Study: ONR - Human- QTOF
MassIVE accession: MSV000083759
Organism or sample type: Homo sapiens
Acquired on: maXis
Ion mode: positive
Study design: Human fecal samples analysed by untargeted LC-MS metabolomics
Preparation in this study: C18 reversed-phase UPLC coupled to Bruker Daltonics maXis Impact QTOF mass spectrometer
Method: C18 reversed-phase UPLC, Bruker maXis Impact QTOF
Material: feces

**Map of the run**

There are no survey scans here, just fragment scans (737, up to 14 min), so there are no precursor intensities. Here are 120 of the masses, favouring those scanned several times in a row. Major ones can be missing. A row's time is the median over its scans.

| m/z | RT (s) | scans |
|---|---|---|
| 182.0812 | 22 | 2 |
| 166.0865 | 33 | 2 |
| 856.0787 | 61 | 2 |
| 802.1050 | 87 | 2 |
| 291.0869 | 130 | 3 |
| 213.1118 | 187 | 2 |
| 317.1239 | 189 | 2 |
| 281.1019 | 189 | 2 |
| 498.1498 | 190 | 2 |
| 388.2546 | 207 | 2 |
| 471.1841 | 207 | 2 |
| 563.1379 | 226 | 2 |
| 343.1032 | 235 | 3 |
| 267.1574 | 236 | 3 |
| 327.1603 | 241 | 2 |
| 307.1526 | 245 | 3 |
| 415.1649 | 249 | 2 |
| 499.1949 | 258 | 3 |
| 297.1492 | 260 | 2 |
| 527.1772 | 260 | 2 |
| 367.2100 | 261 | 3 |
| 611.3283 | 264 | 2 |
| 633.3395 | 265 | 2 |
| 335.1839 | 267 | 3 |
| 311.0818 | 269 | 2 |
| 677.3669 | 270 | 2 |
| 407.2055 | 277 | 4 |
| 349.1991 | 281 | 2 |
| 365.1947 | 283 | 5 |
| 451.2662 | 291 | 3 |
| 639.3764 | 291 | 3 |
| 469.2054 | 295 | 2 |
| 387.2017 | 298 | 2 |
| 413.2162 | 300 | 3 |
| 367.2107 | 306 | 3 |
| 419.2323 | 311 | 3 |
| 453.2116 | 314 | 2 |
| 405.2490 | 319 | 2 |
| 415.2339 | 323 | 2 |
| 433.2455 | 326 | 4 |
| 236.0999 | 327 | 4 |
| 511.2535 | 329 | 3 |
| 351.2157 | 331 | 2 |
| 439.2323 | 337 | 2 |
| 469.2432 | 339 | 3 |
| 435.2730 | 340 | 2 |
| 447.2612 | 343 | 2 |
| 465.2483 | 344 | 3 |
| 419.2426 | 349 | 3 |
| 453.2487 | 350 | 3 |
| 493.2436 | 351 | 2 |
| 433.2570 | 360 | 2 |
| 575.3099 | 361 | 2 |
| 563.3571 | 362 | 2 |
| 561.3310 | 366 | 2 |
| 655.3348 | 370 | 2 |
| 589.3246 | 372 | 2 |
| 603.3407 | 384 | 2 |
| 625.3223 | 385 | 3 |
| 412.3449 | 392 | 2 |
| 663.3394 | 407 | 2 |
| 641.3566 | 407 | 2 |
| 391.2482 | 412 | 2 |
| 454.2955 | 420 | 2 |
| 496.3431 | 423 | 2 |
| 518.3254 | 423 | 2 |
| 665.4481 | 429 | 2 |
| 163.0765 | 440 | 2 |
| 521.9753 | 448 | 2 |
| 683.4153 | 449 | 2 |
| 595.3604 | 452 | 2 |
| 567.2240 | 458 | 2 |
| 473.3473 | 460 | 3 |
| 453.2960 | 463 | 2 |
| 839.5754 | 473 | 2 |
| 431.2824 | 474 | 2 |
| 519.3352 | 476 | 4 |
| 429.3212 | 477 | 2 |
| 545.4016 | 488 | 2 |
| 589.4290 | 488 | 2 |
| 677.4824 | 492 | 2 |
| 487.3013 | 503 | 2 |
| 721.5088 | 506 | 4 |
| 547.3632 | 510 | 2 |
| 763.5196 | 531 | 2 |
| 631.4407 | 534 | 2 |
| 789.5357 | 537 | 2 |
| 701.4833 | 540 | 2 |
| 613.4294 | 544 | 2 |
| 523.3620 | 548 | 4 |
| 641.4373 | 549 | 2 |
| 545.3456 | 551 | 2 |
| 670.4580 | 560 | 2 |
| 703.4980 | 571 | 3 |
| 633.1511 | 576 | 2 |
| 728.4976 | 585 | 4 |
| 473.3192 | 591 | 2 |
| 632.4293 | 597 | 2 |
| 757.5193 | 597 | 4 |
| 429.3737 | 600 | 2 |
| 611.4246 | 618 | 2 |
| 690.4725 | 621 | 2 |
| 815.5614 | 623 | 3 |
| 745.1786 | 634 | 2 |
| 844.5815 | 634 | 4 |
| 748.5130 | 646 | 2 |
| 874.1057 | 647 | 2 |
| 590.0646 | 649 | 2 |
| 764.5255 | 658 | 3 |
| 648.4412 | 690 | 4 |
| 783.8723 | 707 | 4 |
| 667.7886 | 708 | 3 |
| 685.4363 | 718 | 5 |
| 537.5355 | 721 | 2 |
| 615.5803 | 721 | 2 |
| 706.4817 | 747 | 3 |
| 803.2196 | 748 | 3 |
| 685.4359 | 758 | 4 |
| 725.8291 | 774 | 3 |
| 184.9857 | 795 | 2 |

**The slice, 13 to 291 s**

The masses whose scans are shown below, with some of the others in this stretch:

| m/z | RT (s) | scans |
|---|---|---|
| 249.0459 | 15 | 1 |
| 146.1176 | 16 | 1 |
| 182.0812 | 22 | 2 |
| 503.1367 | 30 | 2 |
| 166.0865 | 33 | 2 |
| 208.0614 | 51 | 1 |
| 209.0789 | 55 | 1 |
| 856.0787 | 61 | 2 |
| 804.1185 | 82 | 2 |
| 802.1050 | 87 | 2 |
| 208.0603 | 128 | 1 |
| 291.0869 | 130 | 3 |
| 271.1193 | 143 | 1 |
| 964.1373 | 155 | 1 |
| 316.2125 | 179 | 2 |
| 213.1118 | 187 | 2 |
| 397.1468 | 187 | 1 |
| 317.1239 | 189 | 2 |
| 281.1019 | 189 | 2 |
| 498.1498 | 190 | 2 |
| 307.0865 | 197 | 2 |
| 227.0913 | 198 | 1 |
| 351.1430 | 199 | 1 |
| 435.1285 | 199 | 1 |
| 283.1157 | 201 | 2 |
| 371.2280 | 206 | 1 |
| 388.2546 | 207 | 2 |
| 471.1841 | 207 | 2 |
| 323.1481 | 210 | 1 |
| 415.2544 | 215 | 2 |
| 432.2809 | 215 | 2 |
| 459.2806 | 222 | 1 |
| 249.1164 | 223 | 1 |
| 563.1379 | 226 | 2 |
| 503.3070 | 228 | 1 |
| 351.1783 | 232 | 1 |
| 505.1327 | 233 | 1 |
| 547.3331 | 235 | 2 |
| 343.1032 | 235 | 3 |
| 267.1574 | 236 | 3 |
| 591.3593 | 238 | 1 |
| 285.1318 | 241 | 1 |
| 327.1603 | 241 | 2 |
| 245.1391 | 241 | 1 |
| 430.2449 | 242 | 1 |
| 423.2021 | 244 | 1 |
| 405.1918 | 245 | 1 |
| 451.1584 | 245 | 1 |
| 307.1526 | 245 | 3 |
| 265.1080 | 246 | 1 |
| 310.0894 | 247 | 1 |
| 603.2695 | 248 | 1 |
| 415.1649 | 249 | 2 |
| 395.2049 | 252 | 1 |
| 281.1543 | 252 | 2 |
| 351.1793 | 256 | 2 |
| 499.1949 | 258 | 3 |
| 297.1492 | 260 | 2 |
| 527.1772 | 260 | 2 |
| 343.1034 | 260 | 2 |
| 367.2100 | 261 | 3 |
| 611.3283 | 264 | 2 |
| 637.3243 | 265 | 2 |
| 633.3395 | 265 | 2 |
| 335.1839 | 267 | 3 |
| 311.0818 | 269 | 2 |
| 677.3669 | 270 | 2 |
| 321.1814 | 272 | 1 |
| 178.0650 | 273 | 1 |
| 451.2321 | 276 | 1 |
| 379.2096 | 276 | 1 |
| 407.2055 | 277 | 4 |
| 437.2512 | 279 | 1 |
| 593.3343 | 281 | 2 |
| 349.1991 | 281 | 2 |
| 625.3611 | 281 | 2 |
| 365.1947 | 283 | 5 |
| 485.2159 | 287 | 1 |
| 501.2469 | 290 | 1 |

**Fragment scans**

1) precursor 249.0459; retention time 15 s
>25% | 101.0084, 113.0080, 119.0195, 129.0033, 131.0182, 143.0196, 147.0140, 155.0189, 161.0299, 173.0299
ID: Ranked ion formulas (unconfirmed): C6H9N4O7+ 0.11.

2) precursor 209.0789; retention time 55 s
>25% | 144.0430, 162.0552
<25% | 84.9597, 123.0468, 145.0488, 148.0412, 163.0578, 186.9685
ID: No confident match or formula.

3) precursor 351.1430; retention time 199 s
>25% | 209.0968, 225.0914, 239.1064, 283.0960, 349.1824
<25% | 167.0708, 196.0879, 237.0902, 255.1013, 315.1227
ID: Mass differences fit 2 H2O to 315.1227.

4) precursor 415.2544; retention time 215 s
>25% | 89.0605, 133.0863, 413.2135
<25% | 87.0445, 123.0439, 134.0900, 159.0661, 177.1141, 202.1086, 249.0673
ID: [M+H]+ of C18H38O10, probably Nonaethylene glycol, OCCOCCOCCOCCOCCOCCOCCOCCOCCO. Confidence 0.75.
Chance of each structure for C18H38O10 [M+H]+:
  Nonaethylene glycol, OCCOCCOCCOCCOCCOCCOCCOCCOCCO, p=0.75
  something else, p=0.25
Annotated peaks:
  87.0445 C4H7O2+
  89.0605 C4H9O2+ from *CCOCCO
  123.0439 C7H7O2+
  133.0863 C6H13O3+ from *CCOCCOCCO
  159.0661 C7H11O4+

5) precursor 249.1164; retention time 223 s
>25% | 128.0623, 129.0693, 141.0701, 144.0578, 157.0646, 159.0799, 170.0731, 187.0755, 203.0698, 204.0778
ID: Fragments with one fitting formula: 141.0701 C11H9+.

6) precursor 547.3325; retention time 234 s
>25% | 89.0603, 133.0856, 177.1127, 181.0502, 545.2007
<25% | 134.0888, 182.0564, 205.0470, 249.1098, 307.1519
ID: [M+H]+ of C24H50O13, probably dodecaethylene glycol, OCCOCCOCCOCCOCCOCCOCCOCCOCCOCCOCCOCCO. Confidence 0.83.
Chance of each structure for C24H50O13 [M+H]+:
  dodecaethylene glycol, OCCOCCOCCOCCOCCOCCOCCOCCOCCOCCOCCOCCO, p=0.83
  OCCOCCOCCOCCOCCOCCCCOCCOCCOCCOCCOCCOO, p=0.04
  something else, p=0.13
Annotated peaks:
  89.0603 C4H9O2+ from *CCOCCO
  133.0856 C6H13O3+ from *CCOCCOCCO
  177.1127 C8H17O4+ from *CCOCCOCCOCCO
  181.0502 C9H9O4+

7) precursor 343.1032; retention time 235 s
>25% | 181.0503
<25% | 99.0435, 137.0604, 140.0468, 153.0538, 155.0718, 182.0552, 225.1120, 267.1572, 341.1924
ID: [M+H-H2O]+ of C15H20O10; a weak lead is COc1cc(C(=O)OCC2OC(O)C(O)C(O)C2O)cc(OC)c1O or something close to it. Confidence 0.51.
Chance of each structure:
  COc1cc(C(=O)OCC2OC(O)C(O)C(O)C2O)cc(OC)c1O as [M+H-H2O]+, p=0.43
  Benzoic acid + 1O, 2MeO, O-Hex, COc1cc(C(=O)OC2OC(CO)C(O)C(O)C2O)cc(OC)c1O as [M+H-H2O]+, p=0.06
  COc1cc(C(=O)OC2C(O)OC(CO)C(O)C2O)cc(OC)c1O as [M+H-H2O]+, p=0.05
  COc1cc(C(=O)OC2C(O)C(O)OC(CO)C2O)cc(OC)c1O as [M+H-H2O]+ (in silico), p=0.05
  COc1cc2cc(OC)c1OC1OC(COC2=O)C(O)C(O)C1O as [M+H]+, p=0.03
  something else, p=0.38
Annotated peaks:
  140.0468 C7H8O3+•
  153.0538 C8H9O3+ (C7H10O6 lost)
  155.0718 C8H11O3+ (C7H8O6 lost)
  181.0503 C9H9O4+ (C6H10O5 lost)
  225.1120 C12H17O4+ (C3H2O5 lost)

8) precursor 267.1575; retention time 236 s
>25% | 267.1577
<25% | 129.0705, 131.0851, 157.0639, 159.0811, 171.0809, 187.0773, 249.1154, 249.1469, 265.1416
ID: Likely formula C13H24O4 ([M+Na]+, ion C13H24NaO4+).

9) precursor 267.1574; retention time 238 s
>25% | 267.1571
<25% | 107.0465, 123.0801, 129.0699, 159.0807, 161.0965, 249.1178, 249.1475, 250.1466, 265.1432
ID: [M+Na]+ of C13H24O4; a weak lead is Brassylic acid, O=C(O)CCCCCCCCCCCC(=O)O or something close to it. This scan alone may not settle the call. Confidence 0.51.
Chance of each structure for C13H24O4 [M+Na]+:
  Brassylic acid, O=C(O)CCCCCCCCCCCC(=O)O, p=0.36
  7-Megastigmene-3,5,6,9-tetraol, CC(O)C=CC1(O)C(C)(C)CC(O)CC1(C)O, p=0.03
  something else, p=0.61
Annotated peaks:
  107.0465 C5H8NaO+ (C8H16O3 lost)
  123.0801 C8H11O+
  129.0699 C10H9+
  161.0965 C11H13O+
  249.1475 C13H22NaO3+ (H2O lost)
  267.1571 C13H24NaO4+ precursor

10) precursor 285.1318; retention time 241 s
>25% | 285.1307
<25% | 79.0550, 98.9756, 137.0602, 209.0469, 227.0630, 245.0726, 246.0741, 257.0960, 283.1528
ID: Composition C12H22NaO6+; not identified further. This ion alone may not settle the call.

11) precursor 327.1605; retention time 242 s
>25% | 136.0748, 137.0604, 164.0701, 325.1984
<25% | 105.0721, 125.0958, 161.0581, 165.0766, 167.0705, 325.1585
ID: Composition C20H23O4+; not identified further. Much of the strong signal is not assigned to this ion.

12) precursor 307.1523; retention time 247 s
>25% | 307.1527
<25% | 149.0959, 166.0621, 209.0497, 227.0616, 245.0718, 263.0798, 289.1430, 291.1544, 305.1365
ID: Best ion formula, uncertain: C15H24NaO5+. This scan alone may not settle the call.

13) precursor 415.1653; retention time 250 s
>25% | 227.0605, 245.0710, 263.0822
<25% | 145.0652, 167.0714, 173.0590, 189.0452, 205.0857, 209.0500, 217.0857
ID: Reads as metal adduct ion. Confidence 0.81.

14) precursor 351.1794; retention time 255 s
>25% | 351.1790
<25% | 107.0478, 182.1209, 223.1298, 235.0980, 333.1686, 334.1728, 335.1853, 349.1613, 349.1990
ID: Likely formula C17H28O6 ([M+Na]+, ion C17H28NaO6+). This scan alone may not settle the call. Confidence 0.87.
Annotated peaks:
  107.0478 C5H8NaO+
  223.1298 C11H20NaO3+ (C6H8O3 lost)
  333.1686 C17H26NaO5+ (H2O lost)
  351.1790 C17H28NaO6+ precursor

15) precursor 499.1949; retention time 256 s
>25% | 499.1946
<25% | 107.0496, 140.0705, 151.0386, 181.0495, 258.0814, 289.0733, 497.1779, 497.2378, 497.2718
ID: Best ion formula, uncertain: C25H32NaO9+. This ion alone may not settle the call.

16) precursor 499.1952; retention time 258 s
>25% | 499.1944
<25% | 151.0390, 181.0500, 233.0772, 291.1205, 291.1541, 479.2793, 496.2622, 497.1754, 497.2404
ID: Composition C25H32NaO9+; not identified further. This ion alone may not settle the call.

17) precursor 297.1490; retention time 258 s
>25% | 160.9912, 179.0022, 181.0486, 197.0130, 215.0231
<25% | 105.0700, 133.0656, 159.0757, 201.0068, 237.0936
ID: Best ion formula, uncertain: C19H21O3+. This scan alone may not settle the call. Much of the strong signal is not assigned to this ion.

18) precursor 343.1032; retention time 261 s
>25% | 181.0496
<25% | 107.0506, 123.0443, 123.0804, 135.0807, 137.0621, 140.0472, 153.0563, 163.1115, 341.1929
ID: Likely formula C15H18O9 ([M+H]+, ion C15H19O9+). Confidence 0.74.
Annotated peaks:
  107.0506 C7H7O+
  123.0443 C7H7O2+
  123.0804 C8H11O+
  135.0807 C9H11O+
  140.0472 C7H8O3+•
  163.1115 C11H15O+ (C4H4O8 lost)
  181.0496 C9H9O4+ (C6H10O5 lost)

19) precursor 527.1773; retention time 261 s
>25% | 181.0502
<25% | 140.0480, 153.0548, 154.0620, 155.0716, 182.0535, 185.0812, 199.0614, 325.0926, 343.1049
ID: [M+H]+ of C24H30O13; a weak lead is COc1cc(C(=O)OCC2OC(Oc3cc(OC)c(OC)c(OC)c3)C(O)C(O)C2O)cc(OC)c1O or something close to it. Confidence 0.53.
Chance of each structure for C24H30O13 [M+H]+:
  COc1cc(C(=O)OCC2OC(Oc3cc(OC)c(OC)c(OC)c3)C(O)C(O)C2O)cc(OC)c1O, p=0.12
  COc1cc(OC)c(OC2OC(COC(=O)c3cc(OC)c(O)c(OC)c3)C(O)C(O)C2O)c(OC)c1 (in silico), p=0.04
  something else, p=0.84
Annotated peaks:
  153.0548 C8H9O3+
  155.0716 C8H11O3+
  181.0502 C9H9O4+
  185.0812 C9H13O4+
  325.0926 C15H17O8+

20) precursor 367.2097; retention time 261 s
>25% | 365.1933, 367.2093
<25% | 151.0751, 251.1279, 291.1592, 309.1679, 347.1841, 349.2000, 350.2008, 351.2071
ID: Best ion formula, uncertain: C18H32NaO6+.

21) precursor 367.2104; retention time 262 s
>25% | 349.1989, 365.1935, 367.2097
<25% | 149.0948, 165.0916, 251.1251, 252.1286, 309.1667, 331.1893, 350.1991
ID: Best ion formula, uncertain: C18H32NaO6+.

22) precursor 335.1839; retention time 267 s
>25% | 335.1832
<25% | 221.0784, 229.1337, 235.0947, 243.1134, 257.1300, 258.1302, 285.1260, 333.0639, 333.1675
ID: Best ion formula, uncertain: C17H28NaO5+. This scan alone may not settle the call.

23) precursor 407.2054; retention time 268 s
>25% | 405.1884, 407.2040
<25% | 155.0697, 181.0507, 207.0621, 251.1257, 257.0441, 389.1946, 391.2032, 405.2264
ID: Best ion formula, uncertain: C20H32NaO7+. This scan alone may not settle the call.

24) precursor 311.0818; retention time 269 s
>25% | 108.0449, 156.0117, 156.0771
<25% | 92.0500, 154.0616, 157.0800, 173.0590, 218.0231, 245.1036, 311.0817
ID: [M+H]+ of C12H14N4O4S, probably Sulfadimethoxine, COc1cc(NS(=O)(=O)c2ccc(N)cc2)nc(OC)n1. Confidence 0.79.
Chance of each structure for C12H14N4O4S [M+H]+:
  Sulfadimethoxine, COc1cc(NS(=O)(=O)c2ccc(N)cc2)nc(OC)n1, p=0.79
  sulphamoprine, COc1cc(OC)nc(NS(=O)(=O)c2ccc(N)cc2)n1, p=0.09
  Sulfadoxine, COc1ncnc(NS(=O)(=O)c2ccc(N)cc2)c1OC, p=0.05
  something else, p=0.07
Annotated peaks:
  92.0500 C6H6N+ from *c1ccc(N)cc1
  108.0449 C6H6NO+
  154.0616 C6H8N3O2+ from *Nc1cc(OC)nc(OC)n1
  156.0117 C6H6NO2S+ from *S(=O)(=O)c1ccc(N)cc1
  156.0771 C6H10N3O2+ from *Nc1cc(OC)nc(OC)n1
  218.0231 C6H8N3O4S+ from *S(=O)(=O)Nc1cc(OC)nc(OC)n1
  245.1036 C12H13N4O2+ (H2O2S lost)
  311.0817 C12H15N4O4S+ precursor

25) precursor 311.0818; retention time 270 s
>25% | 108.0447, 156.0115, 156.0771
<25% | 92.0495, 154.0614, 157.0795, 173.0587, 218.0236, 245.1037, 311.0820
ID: [M+H]+ of C12H14N4O4S, probably Sulfadimethoxine, COc1cc(NS(=O)(=O)c2ccc(N)cc2)nc(OC)n1. Confidence 0.79. Likely class: Benzene and substituted derivatives.
Chance of each structure for C12H14N4O4S [M+H]+:
  Sulfadimethoxine, COc1cc(NS(=O)(=O)c2ccc(N)cc2)nc(OC)n1, p=0.79
  sulphamoprine, COc1cc(OC)nc(NS(=O)(=O)c2ccc(N)cc2)n1, p=0.09
  Sulfadoxine, COc1ncnc(NS(=O)(=O)c2ccc(N)cc2)c1OC, p=0.05
  something else, p=0.07
Annotated peaks:
  92.0495 C6H6N+ from *c1ccc(N)cc1
  108.0447 C6H6NO+
  154.0614 C6H8N3O2+ from *Nc1cc(OC)nc(OC)n1
  156.0115 C6H6NO2S+ from *S(=O)(=O)c1ccc(N)cc1
  156.0771 C6H10N3O2+ from *Nc1cc(OC)nc(OC)n1
  218.0236 C6H8N3O4S+ from *S(=O)(=O)Nc1cc(OC)nc(OC)n1
  245.1037 C12H13N4O2+ (H2O2S lost)
  311.0820 C12H15N4O4S+ precursor

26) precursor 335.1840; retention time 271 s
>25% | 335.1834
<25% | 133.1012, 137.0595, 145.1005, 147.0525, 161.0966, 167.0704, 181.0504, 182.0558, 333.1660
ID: Best ion formula, uncertain: C17H28NaO5+. This scan alone may not settle the call. Confidence 0.84.
Chance of each structure for C17H28O5 [M+Na]+:
  Arteether, CCOC1OC2OC3(C)CCC4C(C)CCC(C1C)C24OO3, p=0.25
  something else, p=0.75
Annotated peaks:
  133.1012 C10H13+
  137.0595 C8H9O2+ (C9H19NaO3 lost)
  145.1005 C11H13+
  161.0966 C11H13O+
  167.0704 C9H11O3+ (C8H17NaO2 lost)
  181.0504 C9H9O4+
  335.1834 C17H28NaO5+ precursor

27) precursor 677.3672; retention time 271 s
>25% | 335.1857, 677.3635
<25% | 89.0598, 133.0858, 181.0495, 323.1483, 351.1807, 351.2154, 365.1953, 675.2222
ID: Fragments with one fitting formula: 89.0598 C4H9O2+. Possible markers: 89.0598 (polyethylene glycol unit).

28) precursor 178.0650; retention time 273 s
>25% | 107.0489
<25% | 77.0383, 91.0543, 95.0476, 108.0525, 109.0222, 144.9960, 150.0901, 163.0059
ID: No annotation.

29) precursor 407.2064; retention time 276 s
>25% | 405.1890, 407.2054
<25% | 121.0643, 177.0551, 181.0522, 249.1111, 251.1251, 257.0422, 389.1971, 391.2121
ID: Best ion formula, uncertain: C20H32NaO7+. This scan alone may not settle the call.

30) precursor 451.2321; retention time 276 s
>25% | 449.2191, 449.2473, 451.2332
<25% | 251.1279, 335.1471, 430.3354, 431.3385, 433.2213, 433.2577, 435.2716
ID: Mass differences fit H2O to 433.2213.

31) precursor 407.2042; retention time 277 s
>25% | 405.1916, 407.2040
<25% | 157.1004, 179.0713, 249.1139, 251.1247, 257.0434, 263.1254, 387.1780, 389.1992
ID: Best ion formula, uncertain: C20H32NaO7+. This scan alone may not settle the call.

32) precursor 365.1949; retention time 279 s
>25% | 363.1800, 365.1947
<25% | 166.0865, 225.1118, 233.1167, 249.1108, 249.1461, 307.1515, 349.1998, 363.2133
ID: No annotation.

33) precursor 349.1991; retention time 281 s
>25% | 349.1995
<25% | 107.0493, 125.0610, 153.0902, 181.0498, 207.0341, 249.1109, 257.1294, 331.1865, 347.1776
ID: Fragments with one fitting formula: 125.0610 C7H9O2+.

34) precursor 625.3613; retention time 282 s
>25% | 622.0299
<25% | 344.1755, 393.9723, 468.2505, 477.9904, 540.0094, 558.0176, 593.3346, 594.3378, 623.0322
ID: Composition C34H49N4O7+; not identified further. This scan alone may not settle the call. Much of the strong signal is not assigned to this ion.

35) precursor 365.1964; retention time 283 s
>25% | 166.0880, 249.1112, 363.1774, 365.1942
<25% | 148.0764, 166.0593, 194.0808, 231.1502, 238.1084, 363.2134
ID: Best ion formula, uncertain: C18H30NaO6+. This scan alone may not settle the call.

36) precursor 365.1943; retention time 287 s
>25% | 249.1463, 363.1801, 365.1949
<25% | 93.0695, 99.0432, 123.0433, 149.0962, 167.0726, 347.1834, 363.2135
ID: Best ion formula, uncertain: C18H30NaO6+. This scan alone may not settle the call. Confidence 0.73.
Annotated peaks:
  93.0695 C7H9+
  99.0432 C5H7O2+
  123.0433 C7H7O2+
  149.0962 C10H13O+
  249.1463 C13H22NaO3+ (C5H8O3 lost)
  347.1834 C18H28NaO5+ (H2O lost)
  365.1949 C18H30NaO6+ precursor

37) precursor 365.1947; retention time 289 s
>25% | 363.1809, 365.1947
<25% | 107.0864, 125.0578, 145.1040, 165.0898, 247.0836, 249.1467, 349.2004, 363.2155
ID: Best ion formula, uncertain: C18H30NaO6+. This scan alone may not settle the call.

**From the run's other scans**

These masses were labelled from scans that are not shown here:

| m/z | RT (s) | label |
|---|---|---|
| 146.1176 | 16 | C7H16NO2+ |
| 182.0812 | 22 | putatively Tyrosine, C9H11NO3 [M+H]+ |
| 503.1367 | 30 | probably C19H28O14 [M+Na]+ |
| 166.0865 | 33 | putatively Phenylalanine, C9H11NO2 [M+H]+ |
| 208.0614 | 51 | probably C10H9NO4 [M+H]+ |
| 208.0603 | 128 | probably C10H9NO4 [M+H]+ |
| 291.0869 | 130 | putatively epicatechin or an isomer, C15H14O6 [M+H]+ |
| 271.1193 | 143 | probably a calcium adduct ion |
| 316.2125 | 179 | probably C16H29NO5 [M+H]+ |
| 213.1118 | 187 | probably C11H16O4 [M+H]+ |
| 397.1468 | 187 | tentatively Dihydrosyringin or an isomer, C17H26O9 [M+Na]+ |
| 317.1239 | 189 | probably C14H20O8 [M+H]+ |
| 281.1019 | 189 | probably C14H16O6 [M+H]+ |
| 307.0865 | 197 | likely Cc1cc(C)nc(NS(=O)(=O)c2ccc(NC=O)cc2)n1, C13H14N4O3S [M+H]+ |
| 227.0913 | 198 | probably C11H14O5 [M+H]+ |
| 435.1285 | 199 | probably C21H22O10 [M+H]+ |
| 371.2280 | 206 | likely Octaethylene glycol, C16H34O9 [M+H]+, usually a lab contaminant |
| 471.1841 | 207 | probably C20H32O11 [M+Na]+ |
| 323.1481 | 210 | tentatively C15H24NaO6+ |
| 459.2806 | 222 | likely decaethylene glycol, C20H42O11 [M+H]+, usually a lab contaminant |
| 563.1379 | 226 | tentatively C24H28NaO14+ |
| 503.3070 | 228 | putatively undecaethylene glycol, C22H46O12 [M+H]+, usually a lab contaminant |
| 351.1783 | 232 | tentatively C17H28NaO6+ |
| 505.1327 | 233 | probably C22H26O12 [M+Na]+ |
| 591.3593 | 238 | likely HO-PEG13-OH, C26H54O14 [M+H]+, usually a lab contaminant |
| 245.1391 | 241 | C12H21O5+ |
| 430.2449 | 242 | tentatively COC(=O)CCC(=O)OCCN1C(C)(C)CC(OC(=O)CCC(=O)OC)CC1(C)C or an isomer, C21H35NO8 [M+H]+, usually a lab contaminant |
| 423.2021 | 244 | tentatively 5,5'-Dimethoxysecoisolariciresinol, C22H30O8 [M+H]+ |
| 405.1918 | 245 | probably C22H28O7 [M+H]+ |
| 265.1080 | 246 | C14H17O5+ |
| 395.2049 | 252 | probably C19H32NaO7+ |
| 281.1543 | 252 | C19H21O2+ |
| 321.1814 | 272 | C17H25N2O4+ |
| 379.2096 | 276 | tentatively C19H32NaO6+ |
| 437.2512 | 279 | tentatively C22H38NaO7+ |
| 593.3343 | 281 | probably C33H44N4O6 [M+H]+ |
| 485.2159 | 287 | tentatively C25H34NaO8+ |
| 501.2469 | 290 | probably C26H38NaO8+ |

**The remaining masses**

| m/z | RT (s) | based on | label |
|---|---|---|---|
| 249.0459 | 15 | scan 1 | unlabelled |
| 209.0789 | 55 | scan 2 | unlabelled |
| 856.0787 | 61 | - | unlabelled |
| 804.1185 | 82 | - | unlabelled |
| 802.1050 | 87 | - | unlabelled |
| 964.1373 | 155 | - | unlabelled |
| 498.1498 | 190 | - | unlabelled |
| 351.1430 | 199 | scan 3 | unlabelled |
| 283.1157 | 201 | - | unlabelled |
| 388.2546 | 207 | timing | probably [M+NH4]+ of the molecule that gives 371.2280 (likely Octaethylene glycol), usually a lab contaminant |
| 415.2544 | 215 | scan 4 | likely Nonaethylene glycol, C18H38O10 [M+H]+, usually a lab contaminant |
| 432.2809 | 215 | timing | probably [M+NH4]+ of the molecule that gives 415.2544 (likely Nonaethylene glycol), usually a lab contaminant |
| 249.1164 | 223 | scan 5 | unlabelled |
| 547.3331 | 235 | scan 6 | likely dodecaethylene glycol, C24H50O13 [M+H]+, usually a lab contaminant |
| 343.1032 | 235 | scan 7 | tentatively COc1cc(C(=O)OCC2OC(O)C(O)C(O)C2O)cc(OC)c1O or an isomer, C15H20O10 [M+H-H2O]+ |
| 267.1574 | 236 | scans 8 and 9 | tentatively Brassylic acid or an isomer, C13H24O4 [M+Na]+, usually a lab contaminant |
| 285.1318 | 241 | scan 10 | probably C12H22NaO6+ |
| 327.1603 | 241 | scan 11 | probably C20H23O4+ (the spectrum may be mixed) |
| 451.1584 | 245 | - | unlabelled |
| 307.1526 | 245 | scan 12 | tentatively C15H24NaO5+ |
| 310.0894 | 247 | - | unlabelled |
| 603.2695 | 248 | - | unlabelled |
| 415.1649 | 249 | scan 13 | probably a metal adduct ion |
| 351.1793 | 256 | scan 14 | probably C17H28O6 [M+Na]+ |
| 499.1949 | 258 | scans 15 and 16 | tentatively C25H32NaO9+ |
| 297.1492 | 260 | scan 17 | tentatively C19H21O3+ (the spectrum may be mixed) |
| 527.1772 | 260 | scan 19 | tentatively COc1cc(C(=O)OCC2OC(Oc3cc(OC)c(OC)c(OC)c3)C(O)C(O)C2O)cc(OC)c1O or an isomer, C24H30O13 [M+H]+ |
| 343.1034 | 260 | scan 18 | probably C15H18O9 [M+H]+ |
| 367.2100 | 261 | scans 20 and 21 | tentatively C18H32NaO6+ |
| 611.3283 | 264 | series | probably an ethoxylated polymer, in a series 44.026 Da apart in neutral mass |
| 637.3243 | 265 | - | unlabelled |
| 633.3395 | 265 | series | probably an ethoxylated polymer, in a series 44.026 Da apart in neutral mass |
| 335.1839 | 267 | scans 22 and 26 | tentatively C17H28NaO5+ |
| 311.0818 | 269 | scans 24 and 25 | likely Sulfadimethoxine, C12H14N4O4S [M+H]+, often an added standard |
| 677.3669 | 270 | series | probably an ethoxylated polymer, in a series 44.026 Da apart in neutral mass |
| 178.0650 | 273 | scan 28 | unlabelled |
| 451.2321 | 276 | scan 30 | unlabelled |
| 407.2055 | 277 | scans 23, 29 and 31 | tentatively C20H32NaO7+ |
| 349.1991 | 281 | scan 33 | unlabelled |
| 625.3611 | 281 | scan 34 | probably C34H49N4O7+ (the spectrum may be mixed) |
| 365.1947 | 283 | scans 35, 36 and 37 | tentatively C18H30NaO6+ |

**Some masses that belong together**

- At 206 s, 2 masses probably come from one molecule, likely Octaethylene glycol (C16H34O9), usually a lab contaminant: 371.2280 [M+H]+ and 388.2546 [M+NH4]+.
- At 215 s, 2 masses probably come from one molecule, likely Nonaethylene glycol (C18H38O10), usually a lab contaminant: 415.2544 [M+H]+ and 432.2809 [M+NH4]+.